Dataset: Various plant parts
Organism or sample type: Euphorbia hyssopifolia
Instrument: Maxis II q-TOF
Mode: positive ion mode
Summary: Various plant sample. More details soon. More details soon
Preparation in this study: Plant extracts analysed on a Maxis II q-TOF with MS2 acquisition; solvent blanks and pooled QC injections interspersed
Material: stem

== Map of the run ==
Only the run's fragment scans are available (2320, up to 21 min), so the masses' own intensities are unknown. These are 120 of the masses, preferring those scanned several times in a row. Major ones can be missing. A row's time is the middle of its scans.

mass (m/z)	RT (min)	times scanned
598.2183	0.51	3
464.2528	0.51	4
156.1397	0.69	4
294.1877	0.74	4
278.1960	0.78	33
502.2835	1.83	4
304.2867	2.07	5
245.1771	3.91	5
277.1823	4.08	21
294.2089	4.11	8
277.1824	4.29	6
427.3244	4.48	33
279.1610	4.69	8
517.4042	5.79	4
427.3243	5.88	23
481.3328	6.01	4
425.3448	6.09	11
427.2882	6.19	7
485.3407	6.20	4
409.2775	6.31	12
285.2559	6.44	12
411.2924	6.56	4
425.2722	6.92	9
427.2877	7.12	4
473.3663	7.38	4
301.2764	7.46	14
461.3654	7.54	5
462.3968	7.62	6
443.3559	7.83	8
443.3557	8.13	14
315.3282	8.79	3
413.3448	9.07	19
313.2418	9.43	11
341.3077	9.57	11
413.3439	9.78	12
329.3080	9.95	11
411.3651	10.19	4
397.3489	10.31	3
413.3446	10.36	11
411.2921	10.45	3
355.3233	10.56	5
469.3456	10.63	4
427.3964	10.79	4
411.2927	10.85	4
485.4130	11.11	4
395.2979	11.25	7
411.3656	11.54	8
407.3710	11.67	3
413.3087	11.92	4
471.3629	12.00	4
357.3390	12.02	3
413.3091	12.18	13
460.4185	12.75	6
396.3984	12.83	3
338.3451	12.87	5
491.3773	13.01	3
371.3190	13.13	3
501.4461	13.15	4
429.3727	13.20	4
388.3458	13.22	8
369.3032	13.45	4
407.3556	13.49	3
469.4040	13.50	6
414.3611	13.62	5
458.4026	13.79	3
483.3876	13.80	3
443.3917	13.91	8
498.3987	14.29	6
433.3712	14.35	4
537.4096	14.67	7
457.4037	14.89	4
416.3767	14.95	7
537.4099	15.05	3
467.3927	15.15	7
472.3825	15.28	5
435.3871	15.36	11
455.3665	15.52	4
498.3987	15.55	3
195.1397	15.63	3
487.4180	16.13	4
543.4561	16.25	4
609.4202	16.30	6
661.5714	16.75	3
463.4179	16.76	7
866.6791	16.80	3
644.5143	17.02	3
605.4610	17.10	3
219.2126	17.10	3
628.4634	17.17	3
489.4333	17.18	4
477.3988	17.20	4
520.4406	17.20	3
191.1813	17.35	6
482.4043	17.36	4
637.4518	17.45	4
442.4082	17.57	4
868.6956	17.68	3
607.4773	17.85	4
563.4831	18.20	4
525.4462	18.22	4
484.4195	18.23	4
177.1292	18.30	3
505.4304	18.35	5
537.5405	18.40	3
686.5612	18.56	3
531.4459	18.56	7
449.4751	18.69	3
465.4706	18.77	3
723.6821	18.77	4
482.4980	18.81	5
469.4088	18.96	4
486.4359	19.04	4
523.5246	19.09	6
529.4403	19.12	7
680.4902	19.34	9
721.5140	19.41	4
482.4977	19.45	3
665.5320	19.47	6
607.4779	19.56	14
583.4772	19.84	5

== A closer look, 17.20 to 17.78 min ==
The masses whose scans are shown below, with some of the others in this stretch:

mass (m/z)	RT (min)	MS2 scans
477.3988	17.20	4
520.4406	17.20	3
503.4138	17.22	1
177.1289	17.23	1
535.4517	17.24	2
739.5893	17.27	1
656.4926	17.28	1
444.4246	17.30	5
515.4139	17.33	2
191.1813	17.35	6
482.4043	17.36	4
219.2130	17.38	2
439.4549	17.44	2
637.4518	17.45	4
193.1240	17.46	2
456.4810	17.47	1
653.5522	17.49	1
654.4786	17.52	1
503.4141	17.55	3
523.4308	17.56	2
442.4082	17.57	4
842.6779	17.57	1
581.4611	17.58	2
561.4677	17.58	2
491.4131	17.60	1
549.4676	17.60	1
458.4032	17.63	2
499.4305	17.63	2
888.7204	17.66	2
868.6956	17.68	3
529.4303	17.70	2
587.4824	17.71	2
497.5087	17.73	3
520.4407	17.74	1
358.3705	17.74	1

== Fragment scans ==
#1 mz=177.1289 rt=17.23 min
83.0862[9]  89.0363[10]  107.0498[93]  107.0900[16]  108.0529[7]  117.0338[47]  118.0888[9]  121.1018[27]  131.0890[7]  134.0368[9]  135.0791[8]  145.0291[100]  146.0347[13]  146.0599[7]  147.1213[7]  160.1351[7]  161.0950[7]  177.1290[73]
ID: Low-mass fragments fit 107.0498 C7H7O+, 83.0862 C6H11+. No confident formula. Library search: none.

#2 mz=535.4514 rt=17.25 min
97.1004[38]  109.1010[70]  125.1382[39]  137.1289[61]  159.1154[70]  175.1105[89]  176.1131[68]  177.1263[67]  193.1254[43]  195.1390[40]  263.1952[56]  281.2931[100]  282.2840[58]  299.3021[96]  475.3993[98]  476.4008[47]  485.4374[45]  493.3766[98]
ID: Low-mass fragments fit 109.1010 C8H13+, 97.1004 C7H13+. No confident formula. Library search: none.

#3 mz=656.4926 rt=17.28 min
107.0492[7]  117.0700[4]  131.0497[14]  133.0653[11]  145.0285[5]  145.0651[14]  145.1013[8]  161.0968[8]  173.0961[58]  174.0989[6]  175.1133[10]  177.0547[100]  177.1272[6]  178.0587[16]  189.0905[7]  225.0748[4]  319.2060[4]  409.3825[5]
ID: Ion formula probably C38H67NNaO6+. Another ion of the same compound would help confirm this. Estimated probability 0.64.
Annotated peaks:
m/z 107.0492 C7H7O+
m/z 131.0497 C9H7O+
m/z 133.0653 C9H9O+
m/z 145.0285 C9H5O2+
m/z 145.0651 C10H9O+
m/z 145.1013 C11H13+
m/z 161.0968 C11H13O+
m/z 173.0961 C12H13O+
m/z 177.0547 C10H9O3+
m/z 177.1272 C12H17O+
m/z 189.0905 C12H13O2+
m/z 225.0748 C11H13O5+
m/z 409.3825 C30H49+

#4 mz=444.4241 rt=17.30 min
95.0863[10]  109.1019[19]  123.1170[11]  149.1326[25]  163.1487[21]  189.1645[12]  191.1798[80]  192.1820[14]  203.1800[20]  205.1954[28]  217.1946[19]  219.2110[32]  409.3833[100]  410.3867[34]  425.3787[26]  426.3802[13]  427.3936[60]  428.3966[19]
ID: C30H54NO+; most likely C30H50O as [M+NH4]+. No structure assigned. Estimated probability 0.74.
Annotated peaks:
m/z 95.0863 C7H11+
m/z 109.1019 C8H13+
m/z 189.1645 C14H21+
m/z 191.1798 C14H23+
m/z 205.1954 C15H25+
m/z 217.1946 C16H25+
m/z 219.2110 C16H27+
m/z 409.3833 C30H49+ loss of H2O + NH3
m/z 427.3936 C30H51O+ loss of NH3
Candidates for C30H50O [M+NH4]+, with the chance of each:
22% beta-amyrin, CC1(C)CCC2(C)CCC3(C)C(=CCC4C5(C)CCC(O)C(C)(C)C5CCC43C)C2C1
4% CC(C)C1=C2CCC3(C)C(CCC4C5(C)CCC(O)C(C)(C)C5CCC43C)C2(C)CC1
74% other

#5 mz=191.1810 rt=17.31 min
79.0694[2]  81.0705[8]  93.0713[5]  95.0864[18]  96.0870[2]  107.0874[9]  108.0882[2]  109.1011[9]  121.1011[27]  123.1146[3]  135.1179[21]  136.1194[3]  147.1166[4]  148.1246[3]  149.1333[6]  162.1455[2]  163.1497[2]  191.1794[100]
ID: Composition C14H23+; not identified further. This scan alone may not settle the call. Estimated probability 0.98.
Annotated peaks:
m/z 81.0705 C6H9+
m/z 95.0864 C7H11+ loss of C7H12
m/z 109.1011 C8H13+ loss of C6H10
m/z 191.1794 precursor

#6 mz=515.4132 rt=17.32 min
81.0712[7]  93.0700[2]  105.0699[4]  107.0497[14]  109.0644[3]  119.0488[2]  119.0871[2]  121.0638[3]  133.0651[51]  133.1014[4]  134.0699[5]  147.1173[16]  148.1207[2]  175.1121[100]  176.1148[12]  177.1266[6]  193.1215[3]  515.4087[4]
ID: Low-mass fragments fit 107.0497 C7H7O+. No confident formula. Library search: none.

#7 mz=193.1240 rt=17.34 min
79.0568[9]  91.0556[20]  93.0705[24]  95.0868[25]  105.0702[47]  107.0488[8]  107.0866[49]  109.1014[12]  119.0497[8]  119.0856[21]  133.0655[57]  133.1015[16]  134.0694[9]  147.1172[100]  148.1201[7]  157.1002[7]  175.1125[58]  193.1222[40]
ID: Composition C12H17O2+; not identified further. Estimated probability 1.00.
Annotated peaks:
m/z 93.0705 C7H9+
m/z 105.0702 C8H9+ loss of C4H8O2
m/z 107.0488 C7H7O+ loss of C5H10O
m/z 109.1014 C8H13+ loss of C4H4O2
m/z 119.0497 C8H7O+ loss of C4H10O
m/z 119.0856 C9H11+ loss of C3H6O2
m/z 133.0655 C9H9O+ loss of C3H8O
m/z 133.1015 C10H13+ loss of C2H4O2
m/z 157.1002 C12H13+ loss of 2 H2O
m/z 175.1125 C12H15O+ loss of H2O
m/z 193.1222 precursor

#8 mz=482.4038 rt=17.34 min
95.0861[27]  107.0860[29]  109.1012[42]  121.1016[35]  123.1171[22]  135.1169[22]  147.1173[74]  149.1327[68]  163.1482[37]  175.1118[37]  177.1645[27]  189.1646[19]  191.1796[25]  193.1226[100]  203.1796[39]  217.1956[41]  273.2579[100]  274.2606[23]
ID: C32H52NO2+; most likely C32H48O2 as [M+NH4]+. No structure assigned. Estimated probability 0.82.
Annotated peaks:
m/z 95.0861 C7H11+
m/z 107.0860 C8H11+
m/z 109.1012 C8H13+
m/z 175.1118 C12H15O+
m/z 177.1645 C13H21+
m/z 189.1646 C14H21+
m/z 191.1796 C14H23+
m/z 193.1226 C12H17O2+
m/z 217.1956 C16H25+
m/z 273.2579 C20H33+

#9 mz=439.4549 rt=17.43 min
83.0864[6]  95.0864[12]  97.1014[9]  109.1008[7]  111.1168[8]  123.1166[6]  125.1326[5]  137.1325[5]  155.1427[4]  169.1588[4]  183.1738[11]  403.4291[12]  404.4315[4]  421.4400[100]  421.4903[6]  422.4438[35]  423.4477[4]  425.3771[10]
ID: C29H59O2+; most likely C29H58O2 as [M+H]+. No structure assigned. Estimated probability 0.97.
Annotated peaks:
m/z 83.0864 C6H11+
m/z 95.0864 C7H11+
m/z 97.1014 C7H13+
m/z 109.1008 C8H13+
m/z 111.1168 C8H15+
m/z 125.1326 C9H17+
m/z 137.1325 C10H17+
m/z 169.1588 C11H21O+
m/z 183.1738 C12H23O+
m/z 403.4291 C29H55+ loss of 2 H2O
m/z 421.4400 C29H57O+ loss of H2O

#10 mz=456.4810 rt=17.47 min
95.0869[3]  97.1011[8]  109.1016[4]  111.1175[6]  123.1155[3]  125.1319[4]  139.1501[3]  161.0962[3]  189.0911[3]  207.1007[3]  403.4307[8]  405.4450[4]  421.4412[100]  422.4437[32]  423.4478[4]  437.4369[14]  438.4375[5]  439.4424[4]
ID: Comes out with scan 9, and the two masses fit one molecule, C29H58O2, as [M+H]+ there and [M+NH4]+ here. That would make the ion C29H62NO2+.
Annotated peaks:
m/z 97.1011 C7H13+
m/z 109.1016 C8H13+
m/z 111.1175 C8H15+
m/z 403.4307 C29H55+ loss of 2 H2O + NH3
m/z 421.4412 C29H57O+ loss of H2O + NH3

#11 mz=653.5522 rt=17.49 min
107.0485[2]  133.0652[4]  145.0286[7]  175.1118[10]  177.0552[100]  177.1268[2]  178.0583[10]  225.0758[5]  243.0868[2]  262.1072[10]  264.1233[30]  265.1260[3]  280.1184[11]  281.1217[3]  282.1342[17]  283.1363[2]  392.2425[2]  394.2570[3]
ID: Ion formula probably C38H73N2O6+. Another ion of the same compound would help confirm this. Estimated probability 0.64.
Annotated peaks:
m/z 145.0286 C9H5O2+
m/z 175.1118 C12H15O+
m/z 177.0552 C10H9O3+
m/z 225.0758 C11H13O5+
m/z 262.1072 C14H16NO4+
m/z 264.1233 C14H18NO4+
m/z 280.1184 C14H18NO5+
m/z 282.1342 C14H20NO5+

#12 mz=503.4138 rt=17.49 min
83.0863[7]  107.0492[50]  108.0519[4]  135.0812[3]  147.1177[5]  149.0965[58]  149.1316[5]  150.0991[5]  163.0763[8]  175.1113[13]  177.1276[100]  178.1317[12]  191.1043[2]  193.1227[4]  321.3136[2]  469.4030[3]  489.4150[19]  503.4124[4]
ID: Ion formula probably C32H55O4+. Estimated probability 0.64.
Annotated peaks:
m/z 83.0863 C6H11+
m/z 107.0492 C7H7O+
m/z 149.0965 C10H13O+
m/z 163.0763 C10H11O2+
m/z 175.1113 C12H15O+
m/z 177.1276 C12H17O+
m/z 503.4124 precursor

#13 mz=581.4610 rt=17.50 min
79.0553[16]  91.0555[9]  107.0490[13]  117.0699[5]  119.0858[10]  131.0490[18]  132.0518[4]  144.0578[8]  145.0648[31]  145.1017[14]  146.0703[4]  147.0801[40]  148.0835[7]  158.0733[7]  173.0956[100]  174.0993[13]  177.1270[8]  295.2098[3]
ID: Ion formula probably C38H61O4+. This scan alone may not settle the call. Estimated probability 0.78.
Annotated peaks:
m/z 107.0490 C7H7O+
m/z 117.0699 C9H9+
m/z 119.0858 C9H11+
m/z 131.0490 C9H7O+
m/z 145.0648 C10H9O+
m/z 145.1017 C11H13+
m/z 147.0801 C10H11O+
m/z 173.0956 C12H13O+
m/z 177.1270 C12H17O+

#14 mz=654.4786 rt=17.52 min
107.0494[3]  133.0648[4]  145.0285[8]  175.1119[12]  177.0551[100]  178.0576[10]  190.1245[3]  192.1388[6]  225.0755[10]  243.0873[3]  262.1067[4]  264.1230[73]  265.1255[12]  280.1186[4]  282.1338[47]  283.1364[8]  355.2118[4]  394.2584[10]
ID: Ion formula probably C40H64NO6+. This scan alone may not settle the call. Estimated probability 0.71.
Annotated peaks:
m/z 133.0648 C9H9O+
m/z 145.0285 C9H5O2+
m/z 175.1119 C12H15O+
m/z 177.0551 C10H9O3+
m/z 192.1388 C12H18NO+
m/z 225.0755 C11H13O5+
m/z 262.1067 C14H16NO4+
m/z 264.1230 C14H18NO4+
m/z 280.1186 C14H18NO5+
m/z 282.1338 C14H20NO5+
m/z 394.2584 C22H36NO5+

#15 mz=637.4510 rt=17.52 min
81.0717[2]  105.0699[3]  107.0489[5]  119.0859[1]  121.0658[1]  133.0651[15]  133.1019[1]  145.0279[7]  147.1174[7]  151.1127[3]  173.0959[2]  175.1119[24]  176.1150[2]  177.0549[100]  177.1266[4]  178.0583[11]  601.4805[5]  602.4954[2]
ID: Ion formula probably C40H61O6+. Estimated probability 0.71.
Annotated peaks:
m/z 107.0489 C7H7O+
m/z 133.0651 C9H9O+
m/z 145.0279 C9H5O2+
m/z 175.1119 C12H15O+
m/z 177.0549 C10H9O3+

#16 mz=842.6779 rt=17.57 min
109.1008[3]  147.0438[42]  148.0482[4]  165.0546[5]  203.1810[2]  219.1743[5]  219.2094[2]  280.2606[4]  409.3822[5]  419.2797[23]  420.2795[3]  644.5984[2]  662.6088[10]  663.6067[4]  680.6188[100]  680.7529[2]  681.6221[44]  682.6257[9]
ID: Composition C48H92NO10+; not identified further. Estimated probability 0.96.
Annotated peaks:
m/z 147.0438 C9H7O2+
m/z 165.0546 C9H9O3+
m/z 219.1743 C15H23O+
m/z 409.3822 C30H49+
m/z 419.2797 C25H39O5+
m/z 662.6088 C42H80NO4+
m/z 663.6067 C46H79O2+
m/z 680.6188 C42H82NO5+

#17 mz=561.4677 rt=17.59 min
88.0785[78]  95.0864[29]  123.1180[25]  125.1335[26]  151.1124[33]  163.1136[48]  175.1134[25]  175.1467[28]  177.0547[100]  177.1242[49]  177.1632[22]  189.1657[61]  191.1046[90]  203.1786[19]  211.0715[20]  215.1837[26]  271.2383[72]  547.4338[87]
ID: Low-mass fragments fit 151.1124 C10H15O+. No confident formula. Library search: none.

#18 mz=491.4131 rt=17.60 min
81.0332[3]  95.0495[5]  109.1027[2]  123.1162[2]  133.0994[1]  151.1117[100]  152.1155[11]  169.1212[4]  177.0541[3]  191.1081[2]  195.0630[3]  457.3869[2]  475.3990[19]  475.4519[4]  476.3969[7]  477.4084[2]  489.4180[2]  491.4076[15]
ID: Ion formula probably C31H55O4+. Another ion of the same compound would help confirm this. Estimated probability 0.54.
Annotated peaks:
m/z 95.0495 C6H7O+
m/z 151.1117 C10H15O+
m/z 491.4076 precursor

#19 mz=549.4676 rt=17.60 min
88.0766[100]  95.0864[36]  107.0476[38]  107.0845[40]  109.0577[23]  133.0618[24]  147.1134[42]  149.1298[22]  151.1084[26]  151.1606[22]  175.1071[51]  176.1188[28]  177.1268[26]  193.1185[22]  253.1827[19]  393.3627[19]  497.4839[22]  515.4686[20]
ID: No confident formula. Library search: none.

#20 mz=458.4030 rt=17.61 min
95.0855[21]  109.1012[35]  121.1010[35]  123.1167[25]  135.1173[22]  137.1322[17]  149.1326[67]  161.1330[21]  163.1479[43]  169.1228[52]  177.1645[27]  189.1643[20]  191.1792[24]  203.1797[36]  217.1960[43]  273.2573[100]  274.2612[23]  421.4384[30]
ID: C30H52NO2+; most likely C30H48O2 as [M+NH4]+. No structure assigned. Estimated probability 0.93.
Annotated peaks:
m/z 95.0855 C7H11+
m/z 109.1012 C8H13+
m/z 137.1322 C10H17+
m/z 161.1330 C12H17+
m/z 169.1228 C10H17O2+
m/z 177.1645 C13H21+
m/z 189.1643 C14H21+
m/z 191.1792 C14H23+
m/z 217.1960 C16H25+
m/z 273.2573 C20H33+

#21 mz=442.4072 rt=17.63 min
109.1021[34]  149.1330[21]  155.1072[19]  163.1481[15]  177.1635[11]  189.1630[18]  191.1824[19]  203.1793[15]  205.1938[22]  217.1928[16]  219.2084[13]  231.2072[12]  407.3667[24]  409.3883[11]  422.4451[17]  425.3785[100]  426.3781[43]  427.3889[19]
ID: C30H52NO+; most likely C30H48O as [M+NH4]+. No structure assigned. This scan alone may not settle the call. Estimated probability 0.91.
Annotated peaks:
m/z 109.1021 C8H13+
m/z 177.1635 C13H21+
m/z 189.1630 C14H21+
m/z 407.3667 C30H47+ loss of H2O + NH3
m/z 425.3785 C30H49O+ loss of NH3

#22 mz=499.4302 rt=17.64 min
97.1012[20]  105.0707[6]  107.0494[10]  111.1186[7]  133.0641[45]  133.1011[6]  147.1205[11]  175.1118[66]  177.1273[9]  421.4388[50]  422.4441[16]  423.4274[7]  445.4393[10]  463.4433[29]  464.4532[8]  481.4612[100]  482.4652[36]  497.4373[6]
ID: Low-mass fragments fit 133.1011 C10H13+, 107.0494 C7H7O+, 97.1012 C7H13+. No confident formula. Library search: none.

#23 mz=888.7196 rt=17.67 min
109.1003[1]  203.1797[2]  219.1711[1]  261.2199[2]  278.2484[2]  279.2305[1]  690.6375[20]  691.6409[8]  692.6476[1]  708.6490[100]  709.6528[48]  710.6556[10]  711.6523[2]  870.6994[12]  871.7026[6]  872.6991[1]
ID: Probably HexCer 44:1;O5, C50H97NO11, as [M+H]+. Estimated probability 0.81.
Annotated peaks:
m/z 690.6375 C44H84NO4+
m/z 708.6490 C44H86NO5+
m/z 870.6994 C50H96NO10+ loss of H2O

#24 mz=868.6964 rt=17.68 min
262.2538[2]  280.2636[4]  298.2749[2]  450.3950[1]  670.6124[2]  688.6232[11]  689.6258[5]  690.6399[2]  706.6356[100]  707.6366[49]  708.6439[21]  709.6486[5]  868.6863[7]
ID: Losses from the precursor: C6H10O5 to 706.6356, C6H12O6 to 688.6232. No confident formula. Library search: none.

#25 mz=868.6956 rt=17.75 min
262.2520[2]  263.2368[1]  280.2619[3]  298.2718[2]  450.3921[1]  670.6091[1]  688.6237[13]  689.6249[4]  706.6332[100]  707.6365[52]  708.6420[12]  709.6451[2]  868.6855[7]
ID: Losses from the precursor: C6H10O5 to 706.6332, C6H12O6 to 688.6237. No confident formula. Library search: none.

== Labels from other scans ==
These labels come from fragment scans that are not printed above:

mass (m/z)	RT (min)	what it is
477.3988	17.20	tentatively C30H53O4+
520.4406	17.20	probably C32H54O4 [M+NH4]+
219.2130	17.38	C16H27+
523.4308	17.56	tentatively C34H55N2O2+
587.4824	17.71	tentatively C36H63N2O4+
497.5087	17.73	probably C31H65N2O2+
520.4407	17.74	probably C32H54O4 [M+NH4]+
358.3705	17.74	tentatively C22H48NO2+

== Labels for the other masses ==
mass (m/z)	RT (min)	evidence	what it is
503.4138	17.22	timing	probably [M+H]+ of the molecule that gives 520.4406 (C32H54O4)
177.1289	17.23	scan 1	no label
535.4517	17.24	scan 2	no label
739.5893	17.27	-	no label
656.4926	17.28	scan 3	tentatively C38H67NNaO6+
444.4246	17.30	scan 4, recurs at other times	probably C30H50O [M+NH4]+ (perhaps background, or a peak's tail)
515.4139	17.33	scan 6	no label
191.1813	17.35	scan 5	probably C14H23+
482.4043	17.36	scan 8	probably C32H48O2 [M+NH4]+
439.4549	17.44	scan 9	probably C29H58O2 [M+H]+
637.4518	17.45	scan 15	tentatively C40H61O6+
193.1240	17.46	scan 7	C12H17O2+
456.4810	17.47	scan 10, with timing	probably [M+NH4]+ of the molecule that gives 439.4549 (C29H58O2)
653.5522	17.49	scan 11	tentatively C38H73N2O6+
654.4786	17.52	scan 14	tentatively C40H64NO6+
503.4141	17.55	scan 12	tentatively C32H55O4+
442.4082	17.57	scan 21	probably C30H48O [M+NH4]+
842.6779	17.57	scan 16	C48H92NO10+
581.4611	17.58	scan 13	tentatively C38H61O4+
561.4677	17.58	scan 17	no label
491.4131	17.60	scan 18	tentatively C31H55O4+
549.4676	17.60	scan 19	no label
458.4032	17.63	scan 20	probably C30H48O2 [M+NH4]+
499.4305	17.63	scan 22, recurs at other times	no label (perhaps background, or a peak's tail)
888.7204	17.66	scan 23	likely HexCer 44:1;O5, C50H97NO11 [M+H]+
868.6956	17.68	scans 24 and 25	no label
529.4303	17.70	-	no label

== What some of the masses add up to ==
- At 17.20 min, 2 masses probably come from one molecule, C32H54O4: 520.4406 [M+NH4]+ and 503.4138 [M+H]+.
- At 17.44 min, 2 masses probably come from one molecule, C29H58O2: 439.4549 [M+H]+ and 456.4810 [M+NH4]+.